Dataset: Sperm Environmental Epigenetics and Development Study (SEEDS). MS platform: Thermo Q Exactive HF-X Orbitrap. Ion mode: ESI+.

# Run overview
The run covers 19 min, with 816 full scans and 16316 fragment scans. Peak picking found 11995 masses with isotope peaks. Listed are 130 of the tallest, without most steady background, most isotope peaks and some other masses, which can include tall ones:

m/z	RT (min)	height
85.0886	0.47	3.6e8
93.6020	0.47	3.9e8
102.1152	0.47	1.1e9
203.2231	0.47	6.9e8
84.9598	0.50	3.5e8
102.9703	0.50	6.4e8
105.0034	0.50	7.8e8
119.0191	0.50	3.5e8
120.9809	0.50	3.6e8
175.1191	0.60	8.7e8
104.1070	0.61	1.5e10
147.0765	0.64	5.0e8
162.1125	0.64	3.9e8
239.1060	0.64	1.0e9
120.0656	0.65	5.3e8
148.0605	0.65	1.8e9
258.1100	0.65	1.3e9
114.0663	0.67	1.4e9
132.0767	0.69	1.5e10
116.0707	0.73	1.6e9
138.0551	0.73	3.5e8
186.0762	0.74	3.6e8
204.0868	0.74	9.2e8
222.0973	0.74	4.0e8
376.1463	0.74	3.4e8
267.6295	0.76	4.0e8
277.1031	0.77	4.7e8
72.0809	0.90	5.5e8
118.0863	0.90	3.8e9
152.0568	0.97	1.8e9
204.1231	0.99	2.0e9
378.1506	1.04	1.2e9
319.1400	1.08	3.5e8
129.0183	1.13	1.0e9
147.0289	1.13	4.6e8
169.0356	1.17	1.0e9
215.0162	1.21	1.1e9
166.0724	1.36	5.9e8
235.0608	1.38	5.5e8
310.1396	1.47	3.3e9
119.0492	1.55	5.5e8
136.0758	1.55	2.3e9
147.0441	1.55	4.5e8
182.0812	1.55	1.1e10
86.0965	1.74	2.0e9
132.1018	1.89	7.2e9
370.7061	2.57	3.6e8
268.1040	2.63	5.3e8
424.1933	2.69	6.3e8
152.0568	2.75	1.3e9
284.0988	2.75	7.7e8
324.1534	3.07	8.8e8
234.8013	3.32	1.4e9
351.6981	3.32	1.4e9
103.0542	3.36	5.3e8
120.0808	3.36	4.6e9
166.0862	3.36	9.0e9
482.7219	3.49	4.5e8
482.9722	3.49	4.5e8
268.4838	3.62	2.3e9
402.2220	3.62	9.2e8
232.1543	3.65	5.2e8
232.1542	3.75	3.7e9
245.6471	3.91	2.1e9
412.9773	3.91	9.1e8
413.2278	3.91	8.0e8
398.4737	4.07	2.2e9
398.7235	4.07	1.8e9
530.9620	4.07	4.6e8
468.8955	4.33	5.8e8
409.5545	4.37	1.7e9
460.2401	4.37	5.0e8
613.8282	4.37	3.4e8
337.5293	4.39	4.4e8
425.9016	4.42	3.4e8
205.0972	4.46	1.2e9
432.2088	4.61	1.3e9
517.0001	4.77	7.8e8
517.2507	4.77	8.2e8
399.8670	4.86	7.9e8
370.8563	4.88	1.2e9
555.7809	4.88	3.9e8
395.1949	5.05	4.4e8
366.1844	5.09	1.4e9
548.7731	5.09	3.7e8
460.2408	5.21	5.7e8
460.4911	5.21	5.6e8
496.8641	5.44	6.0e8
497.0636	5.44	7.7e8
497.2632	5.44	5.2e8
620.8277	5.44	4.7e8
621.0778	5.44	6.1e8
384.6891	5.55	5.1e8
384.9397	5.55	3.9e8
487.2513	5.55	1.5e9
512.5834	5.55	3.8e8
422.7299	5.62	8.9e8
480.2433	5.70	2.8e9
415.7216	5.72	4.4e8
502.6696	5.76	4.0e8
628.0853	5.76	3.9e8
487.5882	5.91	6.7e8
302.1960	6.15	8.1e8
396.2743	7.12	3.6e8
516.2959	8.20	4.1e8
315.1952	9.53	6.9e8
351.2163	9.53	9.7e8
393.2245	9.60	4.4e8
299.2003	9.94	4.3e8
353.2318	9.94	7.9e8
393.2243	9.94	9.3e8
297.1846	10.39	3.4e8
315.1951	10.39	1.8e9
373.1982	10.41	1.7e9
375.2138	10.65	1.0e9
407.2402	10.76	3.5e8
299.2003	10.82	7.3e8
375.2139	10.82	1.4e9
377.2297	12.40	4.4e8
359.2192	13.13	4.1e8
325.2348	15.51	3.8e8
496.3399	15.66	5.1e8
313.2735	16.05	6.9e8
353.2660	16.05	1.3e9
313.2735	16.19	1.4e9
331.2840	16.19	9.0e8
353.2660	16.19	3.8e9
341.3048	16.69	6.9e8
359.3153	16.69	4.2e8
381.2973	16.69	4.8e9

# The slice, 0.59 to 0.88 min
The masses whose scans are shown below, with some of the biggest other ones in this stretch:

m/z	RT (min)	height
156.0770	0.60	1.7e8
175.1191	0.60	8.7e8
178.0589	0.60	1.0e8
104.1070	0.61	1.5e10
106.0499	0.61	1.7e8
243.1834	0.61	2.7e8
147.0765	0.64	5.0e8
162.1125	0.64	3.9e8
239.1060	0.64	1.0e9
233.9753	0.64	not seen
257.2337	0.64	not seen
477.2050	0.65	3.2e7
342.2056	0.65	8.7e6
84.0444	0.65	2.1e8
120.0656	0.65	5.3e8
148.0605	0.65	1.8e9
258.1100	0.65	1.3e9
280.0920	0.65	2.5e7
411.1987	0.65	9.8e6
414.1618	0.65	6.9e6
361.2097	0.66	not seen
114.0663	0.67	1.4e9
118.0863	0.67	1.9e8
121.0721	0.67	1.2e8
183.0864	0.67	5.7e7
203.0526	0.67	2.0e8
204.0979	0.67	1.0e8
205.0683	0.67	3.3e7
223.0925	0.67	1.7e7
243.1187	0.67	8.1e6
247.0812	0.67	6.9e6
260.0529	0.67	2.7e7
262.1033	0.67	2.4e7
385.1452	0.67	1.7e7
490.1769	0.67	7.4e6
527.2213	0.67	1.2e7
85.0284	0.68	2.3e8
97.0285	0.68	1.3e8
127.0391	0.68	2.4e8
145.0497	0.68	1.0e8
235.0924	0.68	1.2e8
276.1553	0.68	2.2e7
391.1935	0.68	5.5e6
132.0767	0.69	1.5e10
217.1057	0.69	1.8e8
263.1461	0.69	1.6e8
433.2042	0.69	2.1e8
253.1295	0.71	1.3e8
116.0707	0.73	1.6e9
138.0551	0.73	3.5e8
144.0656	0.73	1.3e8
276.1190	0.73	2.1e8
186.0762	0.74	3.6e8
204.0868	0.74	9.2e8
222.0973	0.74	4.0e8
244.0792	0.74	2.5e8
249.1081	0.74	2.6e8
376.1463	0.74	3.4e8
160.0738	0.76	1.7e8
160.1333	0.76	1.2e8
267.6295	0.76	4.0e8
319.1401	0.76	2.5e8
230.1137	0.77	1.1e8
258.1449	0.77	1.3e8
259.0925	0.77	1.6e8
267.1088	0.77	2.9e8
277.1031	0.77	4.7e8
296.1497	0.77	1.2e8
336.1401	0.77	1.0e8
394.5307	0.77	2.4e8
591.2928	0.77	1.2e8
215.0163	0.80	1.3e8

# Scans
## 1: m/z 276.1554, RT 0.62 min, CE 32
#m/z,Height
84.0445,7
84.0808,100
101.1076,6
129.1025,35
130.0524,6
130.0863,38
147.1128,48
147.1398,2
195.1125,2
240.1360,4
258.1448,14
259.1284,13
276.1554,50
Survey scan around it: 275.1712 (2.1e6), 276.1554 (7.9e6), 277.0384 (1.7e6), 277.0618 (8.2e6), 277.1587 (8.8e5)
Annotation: Ion formula C11H22N3O5+; adduct and structure open. Estimated probability 1.00.
Assigned peaks: 276.1554: C11H22N3O5+ precursor; 259.1284: C11H19N2O5+ (loss of NH3); 258.1448: C11H20N3O4+ (loss of H2O); 147.1128: C6H15N2O2+; 130.0863: C6H12NO2+; 129.1025: C6H13N2O+; 101.1076: C5H13N2+; 84.0808: C5H10N+; 84.0445: C4H6NO+

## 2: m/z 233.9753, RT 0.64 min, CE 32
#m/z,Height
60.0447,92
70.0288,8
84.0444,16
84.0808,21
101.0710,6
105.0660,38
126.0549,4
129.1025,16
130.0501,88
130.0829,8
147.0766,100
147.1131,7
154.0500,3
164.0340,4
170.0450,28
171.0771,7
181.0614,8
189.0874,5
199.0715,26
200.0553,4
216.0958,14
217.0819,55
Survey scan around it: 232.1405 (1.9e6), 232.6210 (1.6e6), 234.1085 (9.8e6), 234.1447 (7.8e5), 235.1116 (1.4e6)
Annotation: No formula scored well. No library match.

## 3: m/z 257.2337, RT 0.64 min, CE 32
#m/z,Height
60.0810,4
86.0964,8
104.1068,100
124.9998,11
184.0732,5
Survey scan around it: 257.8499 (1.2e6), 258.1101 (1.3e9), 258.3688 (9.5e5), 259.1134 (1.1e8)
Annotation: By mass alone: 104.1068 C5H14NO+, 86.0964 C5H12N+. Often a marker: 104.1068 (choline); isomers are possible. Candidate ion formulas, none certain: C13H29N4O+ 0.49. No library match.

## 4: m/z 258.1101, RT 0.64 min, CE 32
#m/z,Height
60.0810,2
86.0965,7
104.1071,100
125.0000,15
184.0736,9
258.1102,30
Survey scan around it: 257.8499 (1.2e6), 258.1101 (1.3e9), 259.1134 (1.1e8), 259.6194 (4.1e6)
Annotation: Neutral formula C8H20NO6P ([M+H]+); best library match Glycero-3-phosphocholine, SMILES O(CC[N+](C)(C)C)P(=O)([O-])OCC(O)CO. A positional isomer or stereoisomer could give the same spectrum.
Assigned peaks: 258.1102: C8H21NO6P+ precursor; 184.0736: C5H15NO4P+ (loss of C3H6O2); 125.0000: C2H6O4P+; 104.1071: C5H14NO+; 86.0965: C5H12N+; 60.0810: C3H10N+

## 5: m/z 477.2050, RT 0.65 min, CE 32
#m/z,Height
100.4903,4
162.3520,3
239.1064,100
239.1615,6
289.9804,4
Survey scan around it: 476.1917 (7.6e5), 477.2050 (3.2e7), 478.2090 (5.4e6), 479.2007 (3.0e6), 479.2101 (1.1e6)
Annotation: Likely 4-(2-Hydroxyethyl)-1-piperazineethanesulfonic acid, O=S(=O)(O)CCN1CCN(CCO)CC1 (C8H18N2O4S, [2M+H]+). Estimated probability 0.88. Class: Diazinanes. This ion alone may not settle the call.

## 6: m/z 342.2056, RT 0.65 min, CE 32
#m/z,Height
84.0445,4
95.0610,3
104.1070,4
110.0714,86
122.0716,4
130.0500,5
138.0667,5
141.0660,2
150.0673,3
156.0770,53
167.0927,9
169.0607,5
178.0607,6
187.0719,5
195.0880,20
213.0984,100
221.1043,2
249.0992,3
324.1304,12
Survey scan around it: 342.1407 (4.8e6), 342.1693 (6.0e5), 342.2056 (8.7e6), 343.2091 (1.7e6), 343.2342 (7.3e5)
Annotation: By mass alone: 167.0927 C7H11N4O+, 130.0500 C5H8NO3+, 110.0714 C5H8N3+. Often a marker: 110.0714 (histidine immonium); isomers are possible. No formula scored well. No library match.

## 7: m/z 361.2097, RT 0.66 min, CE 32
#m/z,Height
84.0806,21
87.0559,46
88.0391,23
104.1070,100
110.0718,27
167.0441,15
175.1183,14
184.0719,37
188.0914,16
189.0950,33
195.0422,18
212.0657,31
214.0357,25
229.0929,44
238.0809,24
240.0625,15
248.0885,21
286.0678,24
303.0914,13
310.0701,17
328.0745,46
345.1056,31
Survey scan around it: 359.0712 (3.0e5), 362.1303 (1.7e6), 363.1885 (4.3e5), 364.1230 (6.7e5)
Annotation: By mass alone: 104.1070 C5H14NO+, 88.0391 C3H6NO2+, 87.0559 C3H7N2O+, 84.0806 C5H10N+. Often a marker: 104.1070 (choline), 84.0806 (lysine or pipecolate immonium); isomers are possible. No formula scored well. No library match.

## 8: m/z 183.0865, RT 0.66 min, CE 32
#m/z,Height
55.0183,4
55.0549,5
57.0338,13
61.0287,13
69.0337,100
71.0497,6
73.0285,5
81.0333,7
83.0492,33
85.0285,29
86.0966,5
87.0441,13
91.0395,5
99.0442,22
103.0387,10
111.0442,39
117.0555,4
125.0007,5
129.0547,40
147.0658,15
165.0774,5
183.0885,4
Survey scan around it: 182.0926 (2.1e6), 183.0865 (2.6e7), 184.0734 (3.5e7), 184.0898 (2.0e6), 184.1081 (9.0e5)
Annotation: Level 3: C6H14O6 | [M+H]+ | Mannitol or isomer | C(O)(CO)C(O)C(O)C(O)CO.
Assigned peaks: 183.0885: C6H15O6+ precursor; 147.0658: C6H11O4+ (loss of 2 H2O); 129.0547: C6H9O3+ (loss of 3 H2O); 117.0555: C5H9O3+; 111.0442: C6H7O2+; 103.0387: C4H7O3+; 99.0442: C5H7O2+; 91.0395: C3H7O3+ (loss of C3H8O3); 87.0441: C4H7O2+; 85.0285: C4H5O2+; 83.0492: C5H7O+; 81.0333: C5H5O+; 73.0285: C3H5O2+; 71.0497: C4H7O+; 69.0337: C4H5O+; 61.0287: C2H5O2+; 57.0338: C3H5O+; 55.0549: C4H7+; 55.0183: C3H3O+

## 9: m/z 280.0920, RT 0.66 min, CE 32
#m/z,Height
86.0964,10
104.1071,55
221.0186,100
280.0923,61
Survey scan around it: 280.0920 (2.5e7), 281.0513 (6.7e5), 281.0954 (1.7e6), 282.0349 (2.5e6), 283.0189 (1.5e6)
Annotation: Appears at about the same time as scan 4, and the two masses fit one molecule, C8H20NO6P, as [M+H]+ there and [M+Na]+ here. Likely Glycero-3-phosphocholine, C[N+](C)(C)CCOP(=O)([O-])OCC(O)CO (C8H20NO6P, [M+Na]+). Estimated probability 0.80. Class: Glycerophospholipids.
Assigned peaks: 280.0923: C8H20NNaO6P+ precursor; 221.0186: C5H11NaO6P+ (*CCOP(=O)([O-])OCC(O)CO); 104.1071: C5H14NO+ choline; 86.0964: C5H12N+
Structure candidates for C8H20NO6P [M+Na]+, most likely first: 80% Glycero-3-phosphocholine, C[N+](C)(C)CCOP(=O)([O-])OCC(O)CO; 20% something else

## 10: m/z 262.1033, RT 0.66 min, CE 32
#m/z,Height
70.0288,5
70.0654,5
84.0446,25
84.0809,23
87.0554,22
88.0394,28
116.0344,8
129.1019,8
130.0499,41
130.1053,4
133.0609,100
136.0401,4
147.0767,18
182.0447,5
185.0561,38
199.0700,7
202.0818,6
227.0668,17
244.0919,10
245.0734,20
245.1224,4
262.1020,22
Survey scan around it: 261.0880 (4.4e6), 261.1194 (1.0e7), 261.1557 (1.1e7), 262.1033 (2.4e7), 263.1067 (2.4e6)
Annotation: Tentatively NC(=O)CCC(NC(=O)CC(N)C(=O)O)C(=O)O or a related isomer (C9H15N3O6, [M+H]+). Estimated probability 0.50.
Assigned peaks: 262.1020: C9H16N3O6+ precursor; 227.0668: C9H11N2O5+ (loss of H2O + NH3); 202.0818: C7H12N3O4+ (loss of C2H4O2); 185.0561: C7H9N2O4+ (loss of C2H7NO2); 182.0447: C8H8NO4+; 147.0767: C5H11N2O3+; 136.0401: C7H6NO2+; 133.0609: C4H9N2O3+; 130.0499: C5H8NO3+; 129.1019: C6H13N2O+; 116.0344: C4H6NO3+; 88.0394: C3H6NO2+; 87.0554: C3H7N2O+; 84.0809: C5H10N+; 84.0446: C4H6NO+; 70.0654: C4H8N+; 70.0288: C3H4NO+
Structure candidates for C9H15N3O6 [M+H]+, most likely first: 27% NC(=O)CCC(NC(=O)CC(N)C(=O)O)C(=O)O; 12% aspartylglutamine, NC(=O)CCC(NC(=O)C(N)CC(=O)O)C(=O)O; 6% gamma-Glutamylasparagine, NC(=O)CC(NC(=O)CCC(N)C(=O)O)C(=O)O; 55% something else

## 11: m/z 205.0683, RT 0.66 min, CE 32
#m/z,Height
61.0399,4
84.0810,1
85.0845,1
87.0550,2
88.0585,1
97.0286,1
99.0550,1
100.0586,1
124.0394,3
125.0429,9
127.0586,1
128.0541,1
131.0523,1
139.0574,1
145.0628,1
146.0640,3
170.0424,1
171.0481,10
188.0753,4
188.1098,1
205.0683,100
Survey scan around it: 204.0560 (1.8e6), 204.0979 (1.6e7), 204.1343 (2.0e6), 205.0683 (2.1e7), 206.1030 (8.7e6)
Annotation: Elutes with scan 8, and together they fit one molecule, C6H14O6, as [M+H]+ there and [M+Na]+ here. The ion is then C6H14NaO6+.

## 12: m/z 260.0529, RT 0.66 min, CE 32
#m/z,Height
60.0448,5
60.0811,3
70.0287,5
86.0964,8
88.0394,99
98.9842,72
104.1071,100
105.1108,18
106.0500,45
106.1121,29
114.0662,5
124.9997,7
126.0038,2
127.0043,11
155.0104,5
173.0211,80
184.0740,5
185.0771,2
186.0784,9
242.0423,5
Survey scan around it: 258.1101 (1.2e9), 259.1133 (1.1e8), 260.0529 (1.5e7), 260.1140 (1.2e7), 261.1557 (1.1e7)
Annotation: Likely glycero-3-phosphoserine, NC(COP(=O)(O)OCC(O)CO)C(=O)O (C6H14NO8P, [M+H]+). Estimated probability 0.74. The spectrum may be mixed.
Assigned peaks: 242.0423: C6H13NO7P+ (loss of H2O); 173.0211: C3H10O6P+ (loss of C3H5NO2); 155.0104: C3H8O5P+; 124.9997: C2H6O4P+; 106.0500: C3H8NO3+; 104.1071: C5H14NO+; 98.9842: H4O4P+; 88.0394: C3H6NO2+; 86.0964: C5H12N+; 70.0287: C3H4NO+; 60.0448: C2H6NO+
Structure candidates for C6H14NO8P [M+H]+, most likely first: 74% glycero-3-phosphoserine, NC(COP(=O)(O)OCC(O)CO)C(=O)O; 5% NC(COP(=O)(O)OC(CO)CO)C(=O)O; 21% something else

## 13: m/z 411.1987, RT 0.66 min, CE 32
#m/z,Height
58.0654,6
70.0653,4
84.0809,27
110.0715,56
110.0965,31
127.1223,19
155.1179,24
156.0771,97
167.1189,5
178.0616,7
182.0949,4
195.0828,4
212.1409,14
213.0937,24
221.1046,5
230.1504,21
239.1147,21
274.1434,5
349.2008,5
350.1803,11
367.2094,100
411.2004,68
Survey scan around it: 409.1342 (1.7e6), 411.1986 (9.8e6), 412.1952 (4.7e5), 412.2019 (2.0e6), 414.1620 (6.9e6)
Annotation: Tentative composition C17H27N6O6+. Estimated probability 0.60.
Assigned peaks: 411.2004: C17H27N6O6+ precursor; 367.2094: C16H27N6O4+ (loss of CO2); 239.1147: C10H15N4O3+; 230.1504: C10H20N3O3+; 178.0616: C8H8N3O2+; 167.1189: C9H15N2O+; 156.0771: C6H10N3O2+; 155.1179: C8H15N2O+; 127.1223: C7H15N2+; 110.0965: C7H12N+; 110.0715: C5H8N3+; 84.0809: C5H10N+; 70.0653: C4H8N+; 58.0654: C3H8N+

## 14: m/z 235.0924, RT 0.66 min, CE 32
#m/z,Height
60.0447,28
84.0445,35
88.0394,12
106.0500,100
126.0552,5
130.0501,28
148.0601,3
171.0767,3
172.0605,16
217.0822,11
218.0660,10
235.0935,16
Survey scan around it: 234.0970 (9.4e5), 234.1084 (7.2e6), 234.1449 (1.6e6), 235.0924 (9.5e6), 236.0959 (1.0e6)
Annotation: Likely NC(CCC(=O)NC(CO)C(=O)O)C(=O)O (C8H14N2O6, [M+H]+). Estimated probability 0.77.
Assigned peaks: 235.0935: C8H15N2O6+ precursor; 218.0660: C8H12NO6+ (loss of NH3); 217.0822: C8H13N2O5+ (loss of H2O); 172.0605: C7H10NO4+ (loss of CH5NO2); 130.0501: C5H8NO3+ (*C(=O)CCC(N)C(=O)O); 126.0552: C6H8NO2+; 106.0500: C3H8NO3+; 88.0394: C3H6NO2+; 84.0445: C4H6NO+; 60.0447: C2H6NO+
Structure candidates for C8H14N2O6 [M+H]+, most likely first: 77% NC(CCC(=O)NC(CO)C(=O)O)C(=O)O; 23% something else

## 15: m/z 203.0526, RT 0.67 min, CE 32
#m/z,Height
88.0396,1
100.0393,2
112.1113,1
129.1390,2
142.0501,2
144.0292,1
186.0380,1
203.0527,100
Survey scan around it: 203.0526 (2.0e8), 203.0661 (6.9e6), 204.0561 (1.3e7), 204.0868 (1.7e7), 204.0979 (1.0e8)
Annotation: Tentative composition C6H12NaO6+. This scan alone may not settle the call.

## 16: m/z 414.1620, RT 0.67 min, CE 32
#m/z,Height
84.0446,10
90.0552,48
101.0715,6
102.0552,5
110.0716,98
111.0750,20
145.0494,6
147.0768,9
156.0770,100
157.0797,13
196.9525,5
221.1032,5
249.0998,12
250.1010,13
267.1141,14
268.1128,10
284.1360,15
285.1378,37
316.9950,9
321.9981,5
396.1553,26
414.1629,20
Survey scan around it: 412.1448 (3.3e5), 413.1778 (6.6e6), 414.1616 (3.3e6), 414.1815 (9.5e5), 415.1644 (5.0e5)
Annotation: Tentative composition C16H24N5O8+. Estimated probability 0.58.
Assigned peaks: 414.1629: C16H24N5O8+ precursor; 284.1360: C11H18N5O4+; 249.0998: C13H15NO4+•; 221.1032: C10H13N4O2+; 156.0770: C6H10N3O2+; 147.0768: C5H11N2O3+; 145.0494: C6H9O4+; 110.0716: C5H8N3+; 102.0552: C4H8NO2+; 101.0715: C4H9N2O+; 90.0552: C3H8NO2+; 84.0446: C4H6NO+
Structure candidates for C16H23N5O8 [M+H]+, most likely first: 7% NC(CCC(=O)O)C(=O)NC(CCC(=O)O)C(=O)NC(Cc1cnc[nH]1)C(=O)O; 5% NC(Cc1cnc[nH]1)C(=O)NC(CCC(=O)O)C(=O)NC(CCC(=O)O)C(=O)O; 4% NC(CCC(=O)NC(CCC(=O)O)C(=O)NC(Cc1cnc[nH]1)C(=O)O)C(=O)O (in silico); 3% NC(CCC(=O)NC(Cc1cnc[nH]1)C(=O)O)C(=O)NC(CCC(=O)O)C(=O)O (in silico); 81% something else

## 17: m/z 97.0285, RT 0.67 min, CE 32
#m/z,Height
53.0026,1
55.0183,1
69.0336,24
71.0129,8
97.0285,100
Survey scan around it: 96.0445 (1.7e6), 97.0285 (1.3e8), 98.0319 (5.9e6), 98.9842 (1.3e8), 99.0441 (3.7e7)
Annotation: Likely formula C5H4O2 ([M+H]+, ion C5H5O2+). Estimated probability 0.87.
Assigned peaks: 97.0285: C5H5O2+ precursor; 71.0129: C3H3O2+ (loss of C2H2); 69.0336: C4H5O+ (loss of CO); 53.0026: C3HO+ (loss of C2H4O)
Structure candidates for C5H4O2 [M+H]+, most likely first: 14% 4-Pyrone, O=c1ccocc1; 5% 2,5-dioxabicyclo[4.1.0]hepta-1(6),3-diene, C1=COC2=C(C2)O1; 81% something else

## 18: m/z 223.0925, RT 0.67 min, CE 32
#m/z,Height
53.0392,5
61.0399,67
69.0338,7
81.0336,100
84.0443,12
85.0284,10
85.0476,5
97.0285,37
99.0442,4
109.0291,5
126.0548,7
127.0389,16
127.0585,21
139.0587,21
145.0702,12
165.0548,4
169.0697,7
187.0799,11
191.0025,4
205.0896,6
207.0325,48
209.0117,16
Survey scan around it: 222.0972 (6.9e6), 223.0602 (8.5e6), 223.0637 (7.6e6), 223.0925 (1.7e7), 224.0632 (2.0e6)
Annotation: Tentative composition C7H15N2O6+. Estimated probability 0.53.
Assigned peaks: 127.0389: C6H7O3+; 126.0548: C6H8NO2+; 109.0291: C6H5O2+; 97.0285: C5H5O2+; 85.0284: C4H5O2+; 84.0443: C4H6NO+; 81.0336: C5H5O+; 69.0338: C4H5O+; 53.0392: C4H5+

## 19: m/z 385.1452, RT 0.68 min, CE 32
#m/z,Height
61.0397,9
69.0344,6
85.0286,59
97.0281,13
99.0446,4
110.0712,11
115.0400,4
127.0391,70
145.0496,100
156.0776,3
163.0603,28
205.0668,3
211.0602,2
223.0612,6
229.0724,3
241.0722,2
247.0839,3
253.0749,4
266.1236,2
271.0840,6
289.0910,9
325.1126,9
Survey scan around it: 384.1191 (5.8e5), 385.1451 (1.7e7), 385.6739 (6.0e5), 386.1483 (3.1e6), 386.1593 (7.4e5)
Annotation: Tentative composition C13H25N2O11+. Estimated probability 0.63.
Assigned peaks: 325.1126: C12H21O10+ (loss of CH4N2O); 289.0910: C12H17O8+; 223.0612: C11H11O5+; 163.0603: C6H11O5+; 145.0496: C6H9O4+; 127.0391: C6H7O3+; 97.0281: C5H5O2+; 85.0286: C4H5O2+; 69.0344: C4H5O+

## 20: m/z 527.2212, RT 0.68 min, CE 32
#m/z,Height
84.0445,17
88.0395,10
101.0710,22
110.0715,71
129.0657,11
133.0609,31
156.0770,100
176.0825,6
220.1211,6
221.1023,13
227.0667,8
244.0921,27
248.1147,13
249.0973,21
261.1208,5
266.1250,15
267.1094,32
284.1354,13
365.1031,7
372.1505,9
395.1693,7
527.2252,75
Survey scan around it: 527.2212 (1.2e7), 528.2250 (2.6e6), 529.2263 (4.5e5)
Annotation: By mass alone: 156.0770 C6H10N3O2+, 129.0657 C5H9N2O2+, 110.0715 C5H8N3+, 101.0710 C4H9N2O+, 88.0395 C3H6NO2+, 84.0445 C4H6NO+. Often a marker: 110.0715 (histidine immonium), 84.0445 (glutamate or glutamine fragment); isomers are possible. No formula scored well. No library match.

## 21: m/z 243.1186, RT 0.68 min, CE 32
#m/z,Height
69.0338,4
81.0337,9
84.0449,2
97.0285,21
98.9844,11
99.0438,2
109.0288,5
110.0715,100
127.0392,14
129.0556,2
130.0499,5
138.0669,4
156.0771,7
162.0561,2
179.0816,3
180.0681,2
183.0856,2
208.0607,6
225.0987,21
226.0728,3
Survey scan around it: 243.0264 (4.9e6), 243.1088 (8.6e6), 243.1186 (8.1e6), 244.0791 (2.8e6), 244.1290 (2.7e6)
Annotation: By mass alone: 156.0771 C6H10N3O2+, 110.0715 C5H8N3+. Often a marker: 110.0715 (histidine immonium); isomers are possible. No formula scored well. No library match. The spectrum may be mixed.

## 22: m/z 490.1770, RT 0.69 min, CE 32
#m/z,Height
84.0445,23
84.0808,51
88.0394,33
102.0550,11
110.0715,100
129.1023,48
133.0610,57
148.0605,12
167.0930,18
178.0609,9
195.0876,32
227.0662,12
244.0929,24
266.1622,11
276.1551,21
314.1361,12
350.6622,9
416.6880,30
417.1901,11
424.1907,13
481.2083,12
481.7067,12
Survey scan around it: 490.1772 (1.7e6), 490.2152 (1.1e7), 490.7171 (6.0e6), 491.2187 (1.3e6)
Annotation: By mass alone: 167.0930 C7H11N4O+, 148.0605 C5H10NO4+, 129.1023 C6H13N2O+, 110.0715 C5H8N3+, 102.0550 C4H8NO2+, 88.0394 C3H6NO2+, 84.0808 C5H10N+, 84.0445 C4H6NO+. Often a marker: 110.0715 (histidine immonium), 84.0808 (lysine or pipecolate immonium), 84.0445 (glutamate or glutamine fragment); isomers are possible. No formula scored well. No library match. The spectrum may be mixed.

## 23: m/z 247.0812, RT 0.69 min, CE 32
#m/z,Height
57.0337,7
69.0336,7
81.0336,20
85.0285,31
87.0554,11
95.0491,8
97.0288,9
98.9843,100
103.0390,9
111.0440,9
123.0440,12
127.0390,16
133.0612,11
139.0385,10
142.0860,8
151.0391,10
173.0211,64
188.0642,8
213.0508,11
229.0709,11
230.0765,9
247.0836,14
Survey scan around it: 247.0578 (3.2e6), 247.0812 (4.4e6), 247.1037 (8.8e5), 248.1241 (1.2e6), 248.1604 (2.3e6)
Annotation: Tentative composition C10H15O7+. Much of the strong signal is not assigned to this ion.

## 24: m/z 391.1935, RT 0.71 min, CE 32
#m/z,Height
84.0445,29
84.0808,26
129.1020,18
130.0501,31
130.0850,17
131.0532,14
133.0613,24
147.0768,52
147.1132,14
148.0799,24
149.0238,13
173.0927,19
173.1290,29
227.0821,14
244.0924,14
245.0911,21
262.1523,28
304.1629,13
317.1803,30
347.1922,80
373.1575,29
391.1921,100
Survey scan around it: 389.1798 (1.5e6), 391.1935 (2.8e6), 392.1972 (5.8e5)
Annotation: By mass alone: 173.1290 C8H17N2O2+, 173.0927 C7H13N2O3+, 147.1132 C6H15N2O2+, 147.0768 C5H11N2O3+, 130.0501 C5H8NO3+, 129.1020 C6H13N2O+, 84.0808 C5H10N+, 84.0445 C4H6NO+. Often a marker: 84.0808 (lysine or pipecolate immonium), 84.0445 (glutamate or glutamine fragment); isomers are possible. No formula scored well. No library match.

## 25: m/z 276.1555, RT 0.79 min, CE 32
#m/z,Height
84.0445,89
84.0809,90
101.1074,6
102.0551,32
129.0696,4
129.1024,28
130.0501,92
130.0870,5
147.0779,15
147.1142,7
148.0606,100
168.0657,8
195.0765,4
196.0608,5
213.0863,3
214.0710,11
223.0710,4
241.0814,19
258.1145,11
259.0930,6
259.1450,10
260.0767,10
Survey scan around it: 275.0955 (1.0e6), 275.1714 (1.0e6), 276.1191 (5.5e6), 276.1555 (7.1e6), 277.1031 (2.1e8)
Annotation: Likely formula C11H21N3O5 ([M+H]+, ion C11H22N3O5+). Estimated probability 0.94.
Assigned peaks: 168.0657: C8H10NO3+; 148.0606: C5H10NO4+; 130.0870: C6H12NO2+; 130.0501: C5H8NO3+; 129.1024: C6H13N2O+; 102.0551: C4H8NO2+; 101.1074: C5H13N2+; 84.0809: C5H10N+; 84.0445: C4H6NO+

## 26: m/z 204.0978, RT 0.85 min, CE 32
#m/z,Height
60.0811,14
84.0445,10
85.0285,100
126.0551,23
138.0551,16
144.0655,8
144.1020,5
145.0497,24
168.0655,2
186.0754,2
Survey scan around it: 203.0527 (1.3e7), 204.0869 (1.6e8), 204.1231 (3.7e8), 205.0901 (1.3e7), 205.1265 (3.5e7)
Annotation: [M+H]+ of C7H13N3O4; probably Asn-Ala, CC(NC(=O)C(N)CC(N)=O)C(=O)O or a near isomer. This scan alone may not settle the call. Estimated probability 0.70. The spectrum may be mixed.
Assigned peaks: 145.0497: C6H9O4+ (loss of CH5N3); 144.0655: C6H10NO3+ (loss of CH4N2O); 126.0551: C6H8NO2+ (loss of CH6N2O2); 85.0285: C4H5O2+; 84.0445: C4H6NO+; 60.0811: C3H10N+

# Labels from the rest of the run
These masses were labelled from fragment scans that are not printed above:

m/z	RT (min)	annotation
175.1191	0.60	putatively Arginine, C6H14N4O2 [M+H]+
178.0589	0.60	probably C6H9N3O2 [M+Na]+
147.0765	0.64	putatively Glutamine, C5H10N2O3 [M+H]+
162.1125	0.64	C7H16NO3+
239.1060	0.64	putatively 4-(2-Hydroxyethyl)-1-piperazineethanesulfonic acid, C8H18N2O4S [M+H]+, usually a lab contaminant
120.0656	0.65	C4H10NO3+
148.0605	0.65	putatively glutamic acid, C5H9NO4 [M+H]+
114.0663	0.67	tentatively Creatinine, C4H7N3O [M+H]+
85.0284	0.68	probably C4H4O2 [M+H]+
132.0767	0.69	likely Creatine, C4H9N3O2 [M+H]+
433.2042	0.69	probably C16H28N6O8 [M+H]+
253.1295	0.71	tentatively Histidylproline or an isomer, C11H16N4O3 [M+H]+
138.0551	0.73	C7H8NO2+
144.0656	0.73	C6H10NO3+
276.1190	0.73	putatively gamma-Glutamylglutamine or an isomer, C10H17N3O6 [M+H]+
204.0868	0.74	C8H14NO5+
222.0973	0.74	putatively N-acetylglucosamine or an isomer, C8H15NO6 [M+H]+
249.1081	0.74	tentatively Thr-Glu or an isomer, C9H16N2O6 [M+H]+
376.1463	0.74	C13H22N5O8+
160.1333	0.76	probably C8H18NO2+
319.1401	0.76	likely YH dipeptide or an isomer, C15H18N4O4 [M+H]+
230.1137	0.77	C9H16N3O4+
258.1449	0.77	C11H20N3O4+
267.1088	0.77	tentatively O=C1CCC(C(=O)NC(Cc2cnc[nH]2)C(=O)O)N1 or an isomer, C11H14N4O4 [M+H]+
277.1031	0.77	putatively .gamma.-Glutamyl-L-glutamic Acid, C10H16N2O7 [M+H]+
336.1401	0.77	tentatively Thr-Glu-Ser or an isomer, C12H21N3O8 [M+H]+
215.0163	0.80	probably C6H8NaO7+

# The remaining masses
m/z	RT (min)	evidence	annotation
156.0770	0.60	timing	probably [M+H]+ of the molecule that gives 178.0589 (C6H9N3O2)
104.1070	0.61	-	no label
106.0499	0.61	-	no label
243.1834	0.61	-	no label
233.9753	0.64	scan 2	no label
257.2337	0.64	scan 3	no label
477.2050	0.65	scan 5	likely 4-(2-Hydroxyethyl)-1-piperazineethanesulfonic acid, C8H18N2O4S [2M+H]+, usually a lab contaminant
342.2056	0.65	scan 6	no label
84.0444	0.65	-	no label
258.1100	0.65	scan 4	putatively Glycero-3-phosphocholine, C8H20NO6P [M+H]+
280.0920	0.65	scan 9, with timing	probably [M+Na]+ of the molecule that gives 258.1100 (putatively Glycero-3-phosphocholine)
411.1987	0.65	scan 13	tentatively C17H27N6O6+
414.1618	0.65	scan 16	tentatively C16H24N5O8+
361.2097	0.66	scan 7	no label
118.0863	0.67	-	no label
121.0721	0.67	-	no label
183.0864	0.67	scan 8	tentatively Mannitol or an isomer, C6H14O6 [M+H]+
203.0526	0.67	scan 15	tentatively C6H12NaO6+
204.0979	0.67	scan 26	likely Asn-Ala or an isomer, C7H13N3O4 [M+H]+ (the spectrum may be mixed)
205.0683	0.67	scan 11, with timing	probably [M+Na]+ of the molecule that gives 183.0864 (tentatively Mannitol or an isomer)
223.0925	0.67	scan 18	tentatively C7H15N2O6+
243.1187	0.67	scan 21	no label
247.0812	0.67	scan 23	tentatively C10H15O7+ (the spectrum may be mixed)
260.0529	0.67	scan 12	likely glycero-3-phosphoserine, C6H14NO8P [M+H]+ (the spectrum may be mixed)
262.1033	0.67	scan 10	tentatively NC(=O)CCC(NC(=O)CC(N)C(=O)O)C(=O)O or an isomer, C9H15N3O6 [M+H]+
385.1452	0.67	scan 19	tentatively C13H25N2O11+
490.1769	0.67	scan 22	no label
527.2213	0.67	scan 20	no label
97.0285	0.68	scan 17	probably C5H4O2 [M+H]+
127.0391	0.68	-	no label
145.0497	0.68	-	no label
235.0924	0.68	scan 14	likely NC(CCC(=O)NC(CO)C(=O)O)C(=O)O, C8H14N2O6 [M+H]+
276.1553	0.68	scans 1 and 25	probably C11H21N3O5 [M+H]+
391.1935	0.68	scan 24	no label
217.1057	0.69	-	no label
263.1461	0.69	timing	probably [2M+H]+ of the molecule that gives 132.0767 (likely Creatine)
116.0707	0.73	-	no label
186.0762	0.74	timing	probably [M+H-2H2O]+ of the molecule that gives 222.0973 (putatively N-acetylglucosamine or an isomer)
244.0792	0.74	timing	probably [M+Na]+ of the molecule that gives 222.0973 (putatively N-acetylglucosamine or an isomer)
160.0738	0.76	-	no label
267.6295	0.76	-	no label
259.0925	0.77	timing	probably [M+H-H2O]+ of the molecule that gives 277.1031 (putatively .gamma.-Glutamyl-L-glutamic Acid)
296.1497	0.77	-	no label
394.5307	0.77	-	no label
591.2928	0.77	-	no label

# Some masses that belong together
- At 0.60 min, 2 masses probably come from one molecule, C6H9N3O2: 178.0589 [M+Na]+ and 156.0770 [M+H]+.
- At 0.65 min, 2 masses probably come from one molecule, putatively Glycero-3-phosphocholine (C8H20NO6P): 258.1100 [M+H]+ and 280.0920 [M+Na]+.
- At 0.67 min, 2 masses probably come from one molecule, tentatively Mannitol or an isomer (C6H14O6): 183.0864 [M+H]+ and 205.0683 [M+Na]+.
- At 0.69 min, 2 masses probably come from one molecule, likely Creatine (C4H9N3O2): 132.0767 [M+H]+ and 263.1461 [2M+H]+.
- At 0.74 min, 3 masses probably come from one molecule, putatively N-acetylglucosamine or an isomer (C8H15NO6): 222.0973 [M+H]+, 244.0792 [M+Na]+ and 186.0762 [M+H-2H2O]+.
- At 0.77 min, 2 masses probably come from one molecule, putatively .gamma.-Glutamyl-L-glutamic Acid (C10H16N2O7): 277.1031 [M+H]+ and 259.0925 [M+H-H2O]+.